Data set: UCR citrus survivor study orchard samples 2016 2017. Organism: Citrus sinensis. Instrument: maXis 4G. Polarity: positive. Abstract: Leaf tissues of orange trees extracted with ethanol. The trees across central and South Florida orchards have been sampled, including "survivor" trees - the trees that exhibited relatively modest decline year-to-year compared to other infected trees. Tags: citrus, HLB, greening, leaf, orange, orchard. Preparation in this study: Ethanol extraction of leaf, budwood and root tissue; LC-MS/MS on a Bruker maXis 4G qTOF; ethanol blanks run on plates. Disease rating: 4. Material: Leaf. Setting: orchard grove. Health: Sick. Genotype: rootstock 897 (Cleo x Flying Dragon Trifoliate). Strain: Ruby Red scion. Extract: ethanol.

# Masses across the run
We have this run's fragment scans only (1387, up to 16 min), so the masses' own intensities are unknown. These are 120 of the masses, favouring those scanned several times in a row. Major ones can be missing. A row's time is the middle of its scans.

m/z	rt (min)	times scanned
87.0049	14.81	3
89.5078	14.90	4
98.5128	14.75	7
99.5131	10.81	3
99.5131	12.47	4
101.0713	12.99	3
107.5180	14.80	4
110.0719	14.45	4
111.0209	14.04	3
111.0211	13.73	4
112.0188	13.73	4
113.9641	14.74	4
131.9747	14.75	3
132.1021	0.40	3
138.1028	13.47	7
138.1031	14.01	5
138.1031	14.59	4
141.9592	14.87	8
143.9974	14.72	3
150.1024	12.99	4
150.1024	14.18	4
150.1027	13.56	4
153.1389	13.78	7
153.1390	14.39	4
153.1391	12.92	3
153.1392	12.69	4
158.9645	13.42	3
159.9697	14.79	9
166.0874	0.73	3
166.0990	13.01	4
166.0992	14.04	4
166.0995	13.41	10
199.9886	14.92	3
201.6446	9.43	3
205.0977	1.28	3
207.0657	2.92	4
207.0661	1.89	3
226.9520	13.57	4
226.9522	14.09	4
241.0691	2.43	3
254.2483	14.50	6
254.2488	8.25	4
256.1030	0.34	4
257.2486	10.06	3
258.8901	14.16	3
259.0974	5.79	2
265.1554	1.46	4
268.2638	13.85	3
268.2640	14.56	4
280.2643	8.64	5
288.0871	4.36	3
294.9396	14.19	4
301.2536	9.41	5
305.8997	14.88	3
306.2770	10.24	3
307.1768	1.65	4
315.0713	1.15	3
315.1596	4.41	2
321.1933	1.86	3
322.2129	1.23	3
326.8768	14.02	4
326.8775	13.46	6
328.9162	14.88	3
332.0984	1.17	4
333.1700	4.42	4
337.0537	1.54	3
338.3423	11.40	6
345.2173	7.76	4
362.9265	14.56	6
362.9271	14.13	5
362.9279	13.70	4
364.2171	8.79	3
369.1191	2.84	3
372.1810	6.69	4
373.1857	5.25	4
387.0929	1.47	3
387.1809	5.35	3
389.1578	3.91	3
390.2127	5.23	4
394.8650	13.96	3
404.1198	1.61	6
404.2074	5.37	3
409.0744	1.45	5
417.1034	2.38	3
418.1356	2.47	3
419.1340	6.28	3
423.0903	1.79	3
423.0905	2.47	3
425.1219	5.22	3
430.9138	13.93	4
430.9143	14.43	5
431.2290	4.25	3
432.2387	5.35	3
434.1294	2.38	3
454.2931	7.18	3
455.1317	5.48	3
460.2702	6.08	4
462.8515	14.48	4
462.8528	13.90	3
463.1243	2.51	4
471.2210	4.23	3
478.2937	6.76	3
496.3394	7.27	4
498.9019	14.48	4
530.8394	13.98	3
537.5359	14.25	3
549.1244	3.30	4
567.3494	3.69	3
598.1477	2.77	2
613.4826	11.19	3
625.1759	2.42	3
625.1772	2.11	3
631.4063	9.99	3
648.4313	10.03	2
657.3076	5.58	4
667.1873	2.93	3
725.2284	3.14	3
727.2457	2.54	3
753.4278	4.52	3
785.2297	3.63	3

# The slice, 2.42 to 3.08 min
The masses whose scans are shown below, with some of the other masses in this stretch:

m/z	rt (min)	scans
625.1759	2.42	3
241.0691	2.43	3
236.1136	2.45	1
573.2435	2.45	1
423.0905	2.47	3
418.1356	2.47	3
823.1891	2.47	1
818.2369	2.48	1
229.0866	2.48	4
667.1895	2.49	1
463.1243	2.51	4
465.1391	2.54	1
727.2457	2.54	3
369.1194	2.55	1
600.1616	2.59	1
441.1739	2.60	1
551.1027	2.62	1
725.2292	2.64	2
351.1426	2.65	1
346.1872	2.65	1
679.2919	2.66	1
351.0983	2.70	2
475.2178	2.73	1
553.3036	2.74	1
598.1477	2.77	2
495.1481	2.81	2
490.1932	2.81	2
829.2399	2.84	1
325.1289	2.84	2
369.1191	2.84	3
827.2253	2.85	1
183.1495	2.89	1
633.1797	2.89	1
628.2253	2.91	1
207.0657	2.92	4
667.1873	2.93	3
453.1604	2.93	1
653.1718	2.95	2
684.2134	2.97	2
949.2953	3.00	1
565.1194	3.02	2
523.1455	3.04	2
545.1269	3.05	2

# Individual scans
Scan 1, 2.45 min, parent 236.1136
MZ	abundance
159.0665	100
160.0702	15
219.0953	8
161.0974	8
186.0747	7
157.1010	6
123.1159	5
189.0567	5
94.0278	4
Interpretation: The ion is C9H18NO6+. This scan alone may not settle the call.

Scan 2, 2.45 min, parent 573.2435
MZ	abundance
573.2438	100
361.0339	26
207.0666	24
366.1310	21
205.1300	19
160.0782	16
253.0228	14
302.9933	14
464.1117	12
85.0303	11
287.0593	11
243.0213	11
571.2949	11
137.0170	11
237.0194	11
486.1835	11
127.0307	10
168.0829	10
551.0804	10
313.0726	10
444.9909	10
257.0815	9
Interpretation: Ion formula probably C29H37N2O10+. This scan alone may not settle the call.
Peaks:
- 207.0666: C11H11O4+
- 257.0815: C15H13O4+
- 366.1310: C21H20NO5+
- 573.2438: C29H37N2O10+ precursor

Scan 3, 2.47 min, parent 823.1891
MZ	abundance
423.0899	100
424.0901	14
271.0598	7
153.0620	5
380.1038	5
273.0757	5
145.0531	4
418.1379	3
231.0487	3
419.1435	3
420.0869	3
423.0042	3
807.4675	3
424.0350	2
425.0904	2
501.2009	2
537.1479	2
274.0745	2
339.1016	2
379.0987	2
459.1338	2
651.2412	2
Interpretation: The ion is C34H40NaO22+. This scan alone may not settle the call.
Peaks:
- 273.0757: C15H13O5+

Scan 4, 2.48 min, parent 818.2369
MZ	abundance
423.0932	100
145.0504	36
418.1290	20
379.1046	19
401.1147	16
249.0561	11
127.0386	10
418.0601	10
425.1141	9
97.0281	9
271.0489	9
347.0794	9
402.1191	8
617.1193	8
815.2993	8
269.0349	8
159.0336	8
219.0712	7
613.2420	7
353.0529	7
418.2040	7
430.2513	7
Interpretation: Likely formula C17H20O11 ([2M+NH4]+, ion C34H44NO22+). This ion alone may not settle the call.
Peaks:
- 97.0281: C5H5O2+
- 127.0386: C6H7O3+
- 145.0504: C6H9O4+
- 249.0561: C16H9O3+
- 347.0794: C10H19O13+
- 401.1147: C28H17O3+
- 402.1191: C20H20NO8+
- 418.0601: C15H16NO13+
- 418.1290: C24H20NO6+
- 423.0932: C19H19O11+
- 617.1193: C21H29O21+

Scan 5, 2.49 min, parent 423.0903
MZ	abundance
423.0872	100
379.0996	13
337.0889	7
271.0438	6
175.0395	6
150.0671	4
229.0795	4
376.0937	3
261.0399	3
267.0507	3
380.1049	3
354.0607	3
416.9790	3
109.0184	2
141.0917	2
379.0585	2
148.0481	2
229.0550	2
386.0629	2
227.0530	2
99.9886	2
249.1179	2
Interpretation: Appears at about the same time as scan 4, and the two masses fit one molecule, C17H20O11, as [2M+NH4]+ there and [M+Na]+ here. The ion is then C17H20NaO11+.
Peaks:
- 141.0917: C8H13O2+
- 175.0395: C10H7O3+
- 229.0550: C6H13O9+
- 261.0399: C13H9O6+
- 267.0507: C12H11O7+
- 337.0889: C14H18NaO8+
- 379.0996: C16H20NaO9+
- 423.0872: C17H20NaO11+ precursor

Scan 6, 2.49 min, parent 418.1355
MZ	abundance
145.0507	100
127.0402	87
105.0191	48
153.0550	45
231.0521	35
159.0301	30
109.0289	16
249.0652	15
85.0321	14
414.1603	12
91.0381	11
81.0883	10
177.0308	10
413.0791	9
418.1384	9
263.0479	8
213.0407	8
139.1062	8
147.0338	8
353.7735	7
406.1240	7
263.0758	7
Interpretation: Appears at about the same time as scan 4, and the two masses fit one molecule, C17H20O11, as [2M+NH4]+ there and [M+NH4]+ here. The ion is then C17H24NO11+.
Peaks:
- 91.0381: C3H7O3+
- 105.0191: C3H5O4+
- 109.0289: C6H5O2+
- 127.0402: C6H7O3+
- 145.0507: C6H9O4+
- 153.0550: C8H9O3+
- 213.0407: C9H9O6+
- 263.0758: C10H15O8+
- 418.1384: C17H24NO11+ precursor

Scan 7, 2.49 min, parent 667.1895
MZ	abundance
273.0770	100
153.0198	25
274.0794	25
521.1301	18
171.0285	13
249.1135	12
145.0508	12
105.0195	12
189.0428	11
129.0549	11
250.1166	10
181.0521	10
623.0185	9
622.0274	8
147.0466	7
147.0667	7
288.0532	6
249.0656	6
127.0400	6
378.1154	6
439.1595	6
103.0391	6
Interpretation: Likely formula C30H34O17 ([M+H]+, ion C30H35O17+).
Structure candidates for C30H34O17 [M+H]+, most likely first:
- 6''-O-Malonylnaringin, CC1OC(OC2C(Oc3cc(O)c4c(c3)OC(c3ccc(O)cc3)CC4=O)OC(COC(=O)CC(=O)O)C(O)C2O)C(O)C(O)C1O: 0.38
- CC1OC(Oc2cc(O)c3c(c2)OC(c2ccc(O)cc2)CC3=O)C(OC2OC(COC(=O)CC(=O)O)C(O)C(O)C2O)C(O)C1O (in silico): 0.04
- none of these: 0.58
Peaks:
- 103.0391: C4H7O3+
- 105.0195: C3H5O4+
- 127.0400: C6H7O3+
- 129.0549: C6H9O3+
- 171.0285: C7H7O5+
- 249.1135: C14H17O4+
- 273.0770: C15H13O5+
- 439.1595: C21H27O10+
- 521.1301: C24H25O13+

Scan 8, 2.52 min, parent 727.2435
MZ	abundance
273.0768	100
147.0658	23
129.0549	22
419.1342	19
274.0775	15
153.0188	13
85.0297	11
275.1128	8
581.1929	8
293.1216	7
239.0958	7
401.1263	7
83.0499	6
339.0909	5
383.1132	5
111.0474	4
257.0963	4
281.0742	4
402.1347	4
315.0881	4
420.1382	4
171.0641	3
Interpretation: Likely formula C33H42O18 ([M+H]+, ion C33H43O18+). Class: Flavonoids.
Structure candidates for C33H42O18 [M+H]+, most likely first:
- Naringin 6''-rhamnoside, CC1OC(OCC2OC(Oc3cc(O)c4c(c3)OC(c3ccc(O)cc3)CC4=O)C(OC3OC(C)C(O)C(O)C3O)C(O)C2O)C(O)C(O)C1O: 0.16
- CC1OC(OC2C(OC3C(Oc4cc(O)c5c(c4)OC(c4ccc(O)cc4)CC5=O)OC(CO)C(O)C3O)OC(C)C(O)C2O)C(O)C(O)C1O (in silico): 0.04
- none of these: 0.80
Peaks:
- 83.0499: C5H7O+
- 85.0297: C4H5O2+
- 129.0549: C6H9O3+
- 147.0658: C6H11O4+
- 153.0188: C7H5O4+
- 273.0768: C15H13O5+
- 275.1128: C12H19O7+
- 293.1216: C12H21O8+
- 339.0909: C12H19O11+
- 383.1132: C21H19O7+
- 401.1263: C14H25O13+
- 419.1342: C21H23O9+

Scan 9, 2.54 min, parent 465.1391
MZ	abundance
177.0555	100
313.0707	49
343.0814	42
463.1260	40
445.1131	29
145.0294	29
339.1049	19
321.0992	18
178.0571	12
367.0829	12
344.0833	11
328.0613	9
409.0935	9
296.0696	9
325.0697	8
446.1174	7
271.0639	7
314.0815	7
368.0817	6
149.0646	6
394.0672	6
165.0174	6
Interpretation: Likely formula C22H24O11 ([M+H]+, ion C22H25O11+).
Peaks:
- 145.0294: C9H5O2+
- 165.0174: C8H5O4+
- 177.0555: C10H9O3+
- 271.0639: C8H15O10+
- 313.0707: C17H13O6+
- 321.0992: C16H17O7+
- 339.1049: C16H19O8+
- 343.0814: C18H15O7+
- 367.0829: C20H15O7+

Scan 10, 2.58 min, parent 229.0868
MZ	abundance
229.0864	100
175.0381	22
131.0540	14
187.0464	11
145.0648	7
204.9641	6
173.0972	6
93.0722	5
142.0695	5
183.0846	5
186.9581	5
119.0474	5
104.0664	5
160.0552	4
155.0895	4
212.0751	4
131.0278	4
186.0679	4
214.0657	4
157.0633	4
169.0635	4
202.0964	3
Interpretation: Ion formula probably C14H13O3+.

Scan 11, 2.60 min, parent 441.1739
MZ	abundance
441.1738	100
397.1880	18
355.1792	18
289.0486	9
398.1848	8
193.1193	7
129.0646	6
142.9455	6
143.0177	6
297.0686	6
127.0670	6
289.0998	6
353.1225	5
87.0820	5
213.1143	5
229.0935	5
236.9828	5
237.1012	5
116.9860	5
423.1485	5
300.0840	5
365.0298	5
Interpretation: Ion formula probably C19H30NaO10+. This scan alone may not settle the call.

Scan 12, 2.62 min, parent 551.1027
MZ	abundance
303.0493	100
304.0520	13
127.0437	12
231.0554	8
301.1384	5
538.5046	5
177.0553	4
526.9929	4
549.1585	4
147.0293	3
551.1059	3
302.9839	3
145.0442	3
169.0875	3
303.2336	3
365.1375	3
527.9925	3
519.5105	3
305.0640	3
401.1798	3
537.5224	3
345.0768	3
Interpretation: Likely formula C24H22O15 ([M+H]+, ion C24H23O15+). Class: Flavonoids.
Peaks:
- 177.0553: C10H9O3+
- 303.0493: C15H11O7+
- 551.1059: C24H23O15+ precursor

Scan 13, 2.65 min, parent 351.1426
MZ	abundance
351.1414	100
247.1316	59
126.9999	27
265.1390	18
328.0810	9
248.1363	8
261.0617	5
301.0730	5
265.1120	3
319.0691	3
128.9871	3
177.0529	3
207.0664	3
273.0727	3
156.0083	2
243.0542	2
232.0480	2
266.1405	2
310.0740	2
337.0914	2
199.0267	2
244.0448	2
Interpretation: Likely formula C16H24O7 ([M+Na]+, ion C16H24NaO7+).
Peaks:
- 126.9999: C3H4NaO4+
- 207.0664: C11H11O4+
- 265.1390: C13H22NaO4+
- 351.1414: C16H24NaO7+ precursor

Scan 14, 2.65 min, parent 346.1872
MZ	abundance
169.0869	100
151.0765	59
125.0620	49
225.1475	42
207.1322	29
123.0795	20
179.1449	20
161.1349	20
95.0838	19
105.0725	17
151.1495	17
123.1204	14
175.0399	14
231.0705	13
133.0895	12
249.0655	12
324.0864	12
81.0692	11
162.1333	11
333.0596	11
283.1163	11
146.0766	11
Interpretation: Appears at about the same time as scan 13, and together they fit one molecule, C16H24O7, as [M+Na]+ there and [M+NH4]+ here. That would make the ion C16H28NO7+.
Peaks:
- 81.0692: C6H9+
- 123.0795: C8H11O+
- 151.0765: C9H11O2+
- 169.0869: C9H13O3+
- 175.0399: C10H7O3+
- 225.1475: C13H21O3+
- 283.1163: C14H19O6+

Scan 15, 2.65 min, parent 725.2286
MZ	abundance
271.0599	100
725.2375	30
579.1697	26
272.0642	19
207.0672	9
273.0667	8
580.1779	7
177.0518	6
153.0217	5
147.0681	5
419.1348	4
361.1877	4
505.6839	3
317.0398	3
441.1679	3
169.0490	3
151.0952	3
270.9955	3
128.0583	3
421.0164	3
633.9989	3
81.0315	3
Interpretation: Likely formula C33H40O18 ([M+H]+, ion C33H41O18+).
Structure candidates for C33H40O18 [M+H]+, most likely first:
- Ligustroflavone, CC1OC(OCC2OC(Oc3cc(O)c4c(=O)cc(-c5ccc(O)cc5)oc4c3)C(OC3OC(C)C(O)C(O)C3O)C(O)C2O)C(O)C(O)C1O: 0.08
- CC1OC(OC2C(CO)OC(Oc3cc(O)c4c(=O)cc(-c5ccc(O)cc5)oc4c3)C(OC3OC(C)C(O)C(O)C3O)C2O)C(O)C(O)C1O: 0.08
- none of these: 0.84
Peaks:
- 271.0599: C15H11O5+
- 419.1348: C21H23O9+
- 579.1697: C27H31O14+

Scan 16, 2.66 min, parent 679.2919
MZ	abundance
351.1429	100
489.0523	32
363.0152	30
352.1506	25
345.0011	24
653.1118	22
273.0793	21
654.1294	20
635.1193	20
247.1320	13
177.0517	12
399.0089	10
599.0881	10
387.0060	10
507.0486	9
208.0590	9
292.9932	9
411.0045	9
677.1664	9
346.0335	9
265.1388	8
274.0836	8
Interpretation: Appears at about the same time as scan 13, and the two masses fit one molecule, C16H24O7, as [M+Na]+ there and [2M+Na]+ here. So this ion is probably C32H48NaO14+.
Peaks:
- 177.0517: C8H10NaO3+
- 265.1388: C13H22NaO4+
- 273.0793: C8H17O10+

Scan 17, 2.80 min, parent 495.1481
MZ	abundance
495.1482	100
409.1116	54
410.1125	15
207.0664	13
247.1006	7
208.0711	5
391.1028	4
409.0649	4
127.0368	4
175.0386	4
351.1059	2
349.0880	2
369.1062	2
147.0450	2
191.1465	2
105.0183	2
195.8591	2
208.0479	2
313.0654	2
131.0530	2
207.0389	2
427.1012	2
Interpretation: [M+Na]+ of C21H28O12; a weak lead is COc1cc(C=CC(=O)OCC2OC(OC(C)(C)C(=O)O)C(O)C(O)C2O)cc(OC)c1O or something close to it. Class: Cinnamic acids and derivatives.
Peaks:
- 127.0368: C4H8NaO3+
- 147.0450: C9H7O2+
- 175.0386: C10H7O3+
- 207.0664: C11H11O4+
- 349.0880: C15H18NaO8+
- 495.1482: C21H28NaO12+ precursor

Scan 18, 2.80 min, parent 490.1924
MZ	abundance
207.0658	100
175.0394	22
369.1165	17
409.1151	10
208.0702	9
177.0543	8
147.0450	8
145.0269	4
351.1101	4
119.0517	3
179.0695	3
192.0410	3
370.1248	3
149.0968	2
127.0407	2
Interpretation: Comes out with scan 17, and the two masses fit one molecule, C21H28O12, as [M+Na]+ there and [M+NH4]+ here. So this ion is probably C21H32NO12+.
Structure candidates for C21H28O12 [M+NH4]+, most likely first:
- COc1cc(C=CC(=O)OCC2OC(OC(C)(C)C(=O)O)C(O)C(O)C2O)cc(OC)c1O: 0.43
- none of these: 0.57
Peaks:
- 147.0450: C9H7O2+
- 175.0394: C10H7O3+
- 177.0543: C10H9O3+
- 207.0658: C11H11O4+
- 369.1165: C17H21O9+
- 409.1151: C19H21O10+

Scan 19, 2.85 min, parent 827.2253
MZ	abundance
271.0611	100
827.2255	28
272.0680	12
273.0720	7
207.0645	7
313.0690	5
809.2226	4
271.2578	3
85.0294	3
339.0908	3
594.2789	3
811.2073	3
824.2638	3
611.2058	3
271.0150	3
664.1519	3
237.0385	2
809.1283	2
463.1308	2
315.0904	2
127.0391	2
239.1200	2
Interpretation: Likely formula C36H42O22 ([M+H]+, ion C36H43O22+).
Peaks:
- 207.0645: C11H11O4+
- 271.0611: C15H11O5+
- 313.0690: C17H13O6+
- 827.2255: C36H43O22+ precursor

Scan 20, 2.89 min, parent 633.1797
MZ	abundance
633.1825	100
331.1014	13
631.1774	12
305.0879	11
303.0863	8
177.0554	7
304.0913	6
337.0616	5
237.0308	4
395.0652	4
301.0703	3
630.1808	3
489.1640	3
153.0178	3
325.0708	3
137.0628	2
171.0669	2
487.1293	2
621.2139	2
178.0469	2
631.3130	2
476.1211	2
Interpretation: The ion is C28H34NaO15+.
Peaks:
- 153.0178: C7H5O4+
- 177.0554: C10H9O3+
- 303.0863: C16H15O6+
- 305.0879: C12H17O9+
- 633.1825: C28H34NaO15+ precursor

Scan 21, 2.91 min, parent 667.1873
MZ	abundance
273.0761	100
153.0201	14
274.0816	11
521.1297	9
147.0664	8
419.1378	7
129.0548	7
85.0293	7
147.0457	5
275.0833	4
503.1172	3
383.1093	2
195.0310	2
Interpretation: [M+H]+ of C30H34O17; a weak lead is 6''-O-Malonylnaringin, CC1OC(OC2C(Oc3cc(O)c4c(c3)OC(c3ccc(O)cc3)CC4=O)OC(COC(=O)CC(=O)O)C(O)C2O)C(O)C(O)C1O or something close to it. Class: Flavonoids.
Structure candidates for C30H34O17 [M+H]+, most likely first:
- 6''-O-Malonylnaringin, CC1OC(OC2C(Oc3cc(O)c4c(c3)OC(c3ccc(O)cc3)CC4=O)OC(COC(=O)CC(=O)O)C(O)C2O)C(O)C(O)C1O: 0.34
- none of these: 0.66
Peaks:
- 85.0293: C4H5O2+
- 129.0548: C6H9O3+
- 147.0664: C6H11O4+
- 273.0761: C15H13O5+
- 419.1378: C14H27O14+
- 521.1297: C24H25O13+

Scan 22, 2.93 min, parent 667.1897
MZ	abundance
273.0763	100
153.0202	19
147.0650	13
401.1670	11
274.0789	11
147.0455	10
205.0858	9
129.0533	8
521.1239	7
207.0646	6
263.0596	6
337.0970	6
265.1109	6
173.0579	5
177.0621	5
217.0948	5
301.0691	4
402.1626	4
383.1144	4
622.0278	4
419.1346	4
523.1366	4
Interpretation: [M+H]+ of C30H34O17; a weak lead is 6''-O-Malonylnaringin, CC1OC(OC2C(Oc3cc(O)c4c(c3)OC(c3ccc(O)cc3)CC4=O)OC(COC(=O)CC(=O)O)C(O)C2O)C(O)C(O)C1O or something close to it. Class: Flavonoids.
Structure candidates for C30H34O17 [M+H]+, most likely first:
- 6''-O-Malonylnaringin, CC1OC(OC2C(Oc3cc(O)c4c(c3)OC(c3ccc(O)cc3)CC4=O)OC(COC(=O)CC(=O)O)C(O)C2O)C(O)C(O)C1O: 0.33
- none of these: 0.67
Peaks:
- 129.0533: C6H9O3+
- 147.0650: C6H11O4+
- 173.0579: C11H9O2+
- 205.0858: C12H13O3+
- 207.0646: C11H11O4+
- 263.0596: C6H15O11+
- 273.0763: C15H13O5+
- 301.0691: C16H13O6+
- 337.0970: C9H21O13+
- 419.1346: C21H23O9+
- 521.1239: C24H25O13+

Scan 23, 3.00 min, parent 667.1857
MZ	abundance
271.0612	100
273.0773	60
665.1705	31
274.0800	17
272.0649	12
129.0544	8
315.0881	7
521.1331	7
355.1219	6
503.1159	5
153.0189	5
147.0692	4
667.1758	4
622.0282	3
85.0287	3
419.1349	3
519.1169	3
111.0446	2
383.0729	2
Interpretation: Likely formula C30H34O17 ([M+H]+, ion C30H35O17+). Class: Flavonoids.
Peaks:
- 129.0544: C6H9O3+
- 153.0189: C7H5O4+
- 271.0612: C15H11O5+
- 273.0773: C15H13O5+
- 315.0881: C17H15O6+
- 355.1219: C13H23O11+
- 503.1159: C24H23O12+

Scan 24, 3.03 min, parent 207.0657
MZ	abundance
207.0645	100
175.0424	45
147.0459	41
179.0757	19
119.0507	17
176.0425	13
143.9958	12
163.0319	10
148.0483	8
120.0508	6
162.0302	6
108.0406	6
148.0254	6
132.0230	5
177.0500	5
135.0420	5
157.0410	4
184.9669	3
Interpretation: The ion is C11H11O4+. This scan alone may not settle the call. Much of the strong signal is not assigned to this ion.

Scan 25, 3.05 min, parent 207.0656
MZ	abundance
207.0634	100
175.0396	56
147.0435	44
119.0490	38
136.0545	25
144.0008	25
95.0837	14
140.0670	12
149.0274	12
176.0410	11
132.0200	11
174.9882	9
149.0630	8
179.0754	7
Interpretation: The ion is C11H11O4+. This scan alone may not settle the call.
Peaks:
- 119.0490: C8H7O+
- 147.0435: C9H7O2+
- 175.0396: C10H7O3+
- 207.0634: C11H11O4+ precursor

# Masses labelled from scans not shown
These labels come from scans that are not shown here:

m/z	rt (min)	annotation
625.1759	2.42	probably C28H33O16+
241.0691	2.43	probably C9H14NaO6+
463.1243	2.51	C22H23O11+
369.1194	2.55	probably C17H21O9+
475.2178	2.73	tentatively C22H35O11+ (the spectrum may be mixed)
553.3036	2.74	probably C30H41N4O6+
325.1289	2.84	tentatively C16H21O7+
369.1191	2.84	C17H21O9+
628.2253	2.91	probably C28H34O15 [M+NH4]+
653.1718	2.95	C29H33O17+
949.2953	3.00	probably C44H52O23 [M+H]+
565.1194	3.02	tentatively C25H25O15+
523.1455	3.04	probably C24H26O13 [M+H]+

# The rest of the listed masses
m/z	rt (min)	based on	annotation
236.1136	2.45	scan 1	probably C9H18NO6+
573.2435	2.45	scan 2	tentatively C29H37N2O10+
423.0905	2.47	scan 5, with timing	probably [M+Na]+ of the molecule that gives 818.2369 (C17H20O11)
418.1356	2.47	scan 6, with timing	probably [M+NH4]+ of the molecule that gives 818.2369 (C17H20O11)
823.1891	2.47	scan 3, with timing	probably [2M+Na]+ of the molecule that gives 818.2369 (C17H20O11)
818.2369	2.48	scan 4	probably C17H20O11 [2M+NH4]+
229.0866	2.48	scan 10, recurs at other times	tentatively C14H13O3+ (perhaps background, or a peak's tail)
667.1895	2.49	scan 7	probably C30H34O17 [M+H]+
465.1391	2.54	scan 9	probably C22H24O11 [M+H]+
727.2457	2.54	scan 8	probably C33H42O18 [M+H]+
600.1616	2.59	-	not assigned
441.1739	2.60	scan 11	tentatively C19H30NaO10+
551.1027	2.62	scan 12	probably C24H22O15 [M+H]+
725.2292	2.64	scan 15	probably C33H40O18 [M+H]+
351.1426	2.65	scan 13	probably C16H24O7 [M+Na]+
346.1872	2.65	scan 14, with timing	probably [M+NH4]+ of the molecule that gives 351.1426 (C16H24O7)
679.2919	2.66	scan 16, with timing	probably [2M+Na]+ of the molecule that gives 351.1426 (C16H24O7)
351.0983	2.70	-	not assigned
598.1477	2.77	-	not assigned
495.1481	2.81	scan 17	tentatively COc1cc(C=CC(=O)OCC2OC(OC(C)(C)C(=O)O)C(O)C(O)C2O)cc(OC)c1O or an isomer, C21H28O12 [M+Na]+
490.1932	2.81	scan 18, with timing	probably [M+NH4]+ of the molecule that gives 495.1481 (C21H28O12)
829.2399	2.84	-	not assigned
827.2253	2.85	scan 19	probably C36H42O22 [M+H]+
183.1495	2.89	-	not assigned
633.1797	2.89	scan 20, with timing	probably [M+Na]+ of the molecule that gives 628.2253 (C28H34O15)
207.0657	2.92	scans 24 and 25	probably C11H11O4+ (the spectrum may be mixed)
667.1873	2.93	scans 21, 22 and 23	tentatively 6''-O-Malonylnaringin or an isomer, C30H34O17 [M+H]+
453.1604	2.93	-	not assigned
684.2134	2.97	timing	probably [M+NH4]+ of the molecule that gives 667.1873 (tentatively 6''-O-Malonylnaringin or an isomer)
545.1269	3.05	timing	probably [M+Na]+ of the molecule that gives 523.1455 (C24H26O13)

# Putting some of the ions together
- At 2.48 min, 4 masses probably come from one molecule, C17H20O11: 818.2369 [2M+NH4]+, 423.0905 [M+Na]+, 418.1356 [M+NH4]+ and 823.1891 [2M+Na]+.
- At 2.65 min, 3 masses probably come from one molecule, C16H24O7: 351.1426 [M+Na]+, 346.1872 [M+NH4]+ and 679.2919 [2M+Na]+.
- At 2.81 min, 2 masses probably come from one molecule, tentatively COc1cc(C=CC(=O)OCC2OC(OC(C)(C)C(=O)O)C(O)C(O)C2O)cc(OC)c1O or an isomer (C21H28O12): 495.1481 [M+Na]+ and 490.1932 [M+NH4]+.
- At 2.91 min, 2 masses probably come from one molecule, C28H34O15: 628.2253 [M+NH4]+ and 633.1797 [M+Na]+.
- At 2.93 min, 2 masses probably come from one molecule, tentatively 6''-O-Malonylnaringin or an isomer (C30H34O17): 667.1873 [M+H]+ and 684.2134 [M+NH4]+.
- At 3.04 min, 2 masses probably come from one molecule, C24H26O13: 523.1455 [M+H]+ and 545.1269 [M+Na]+.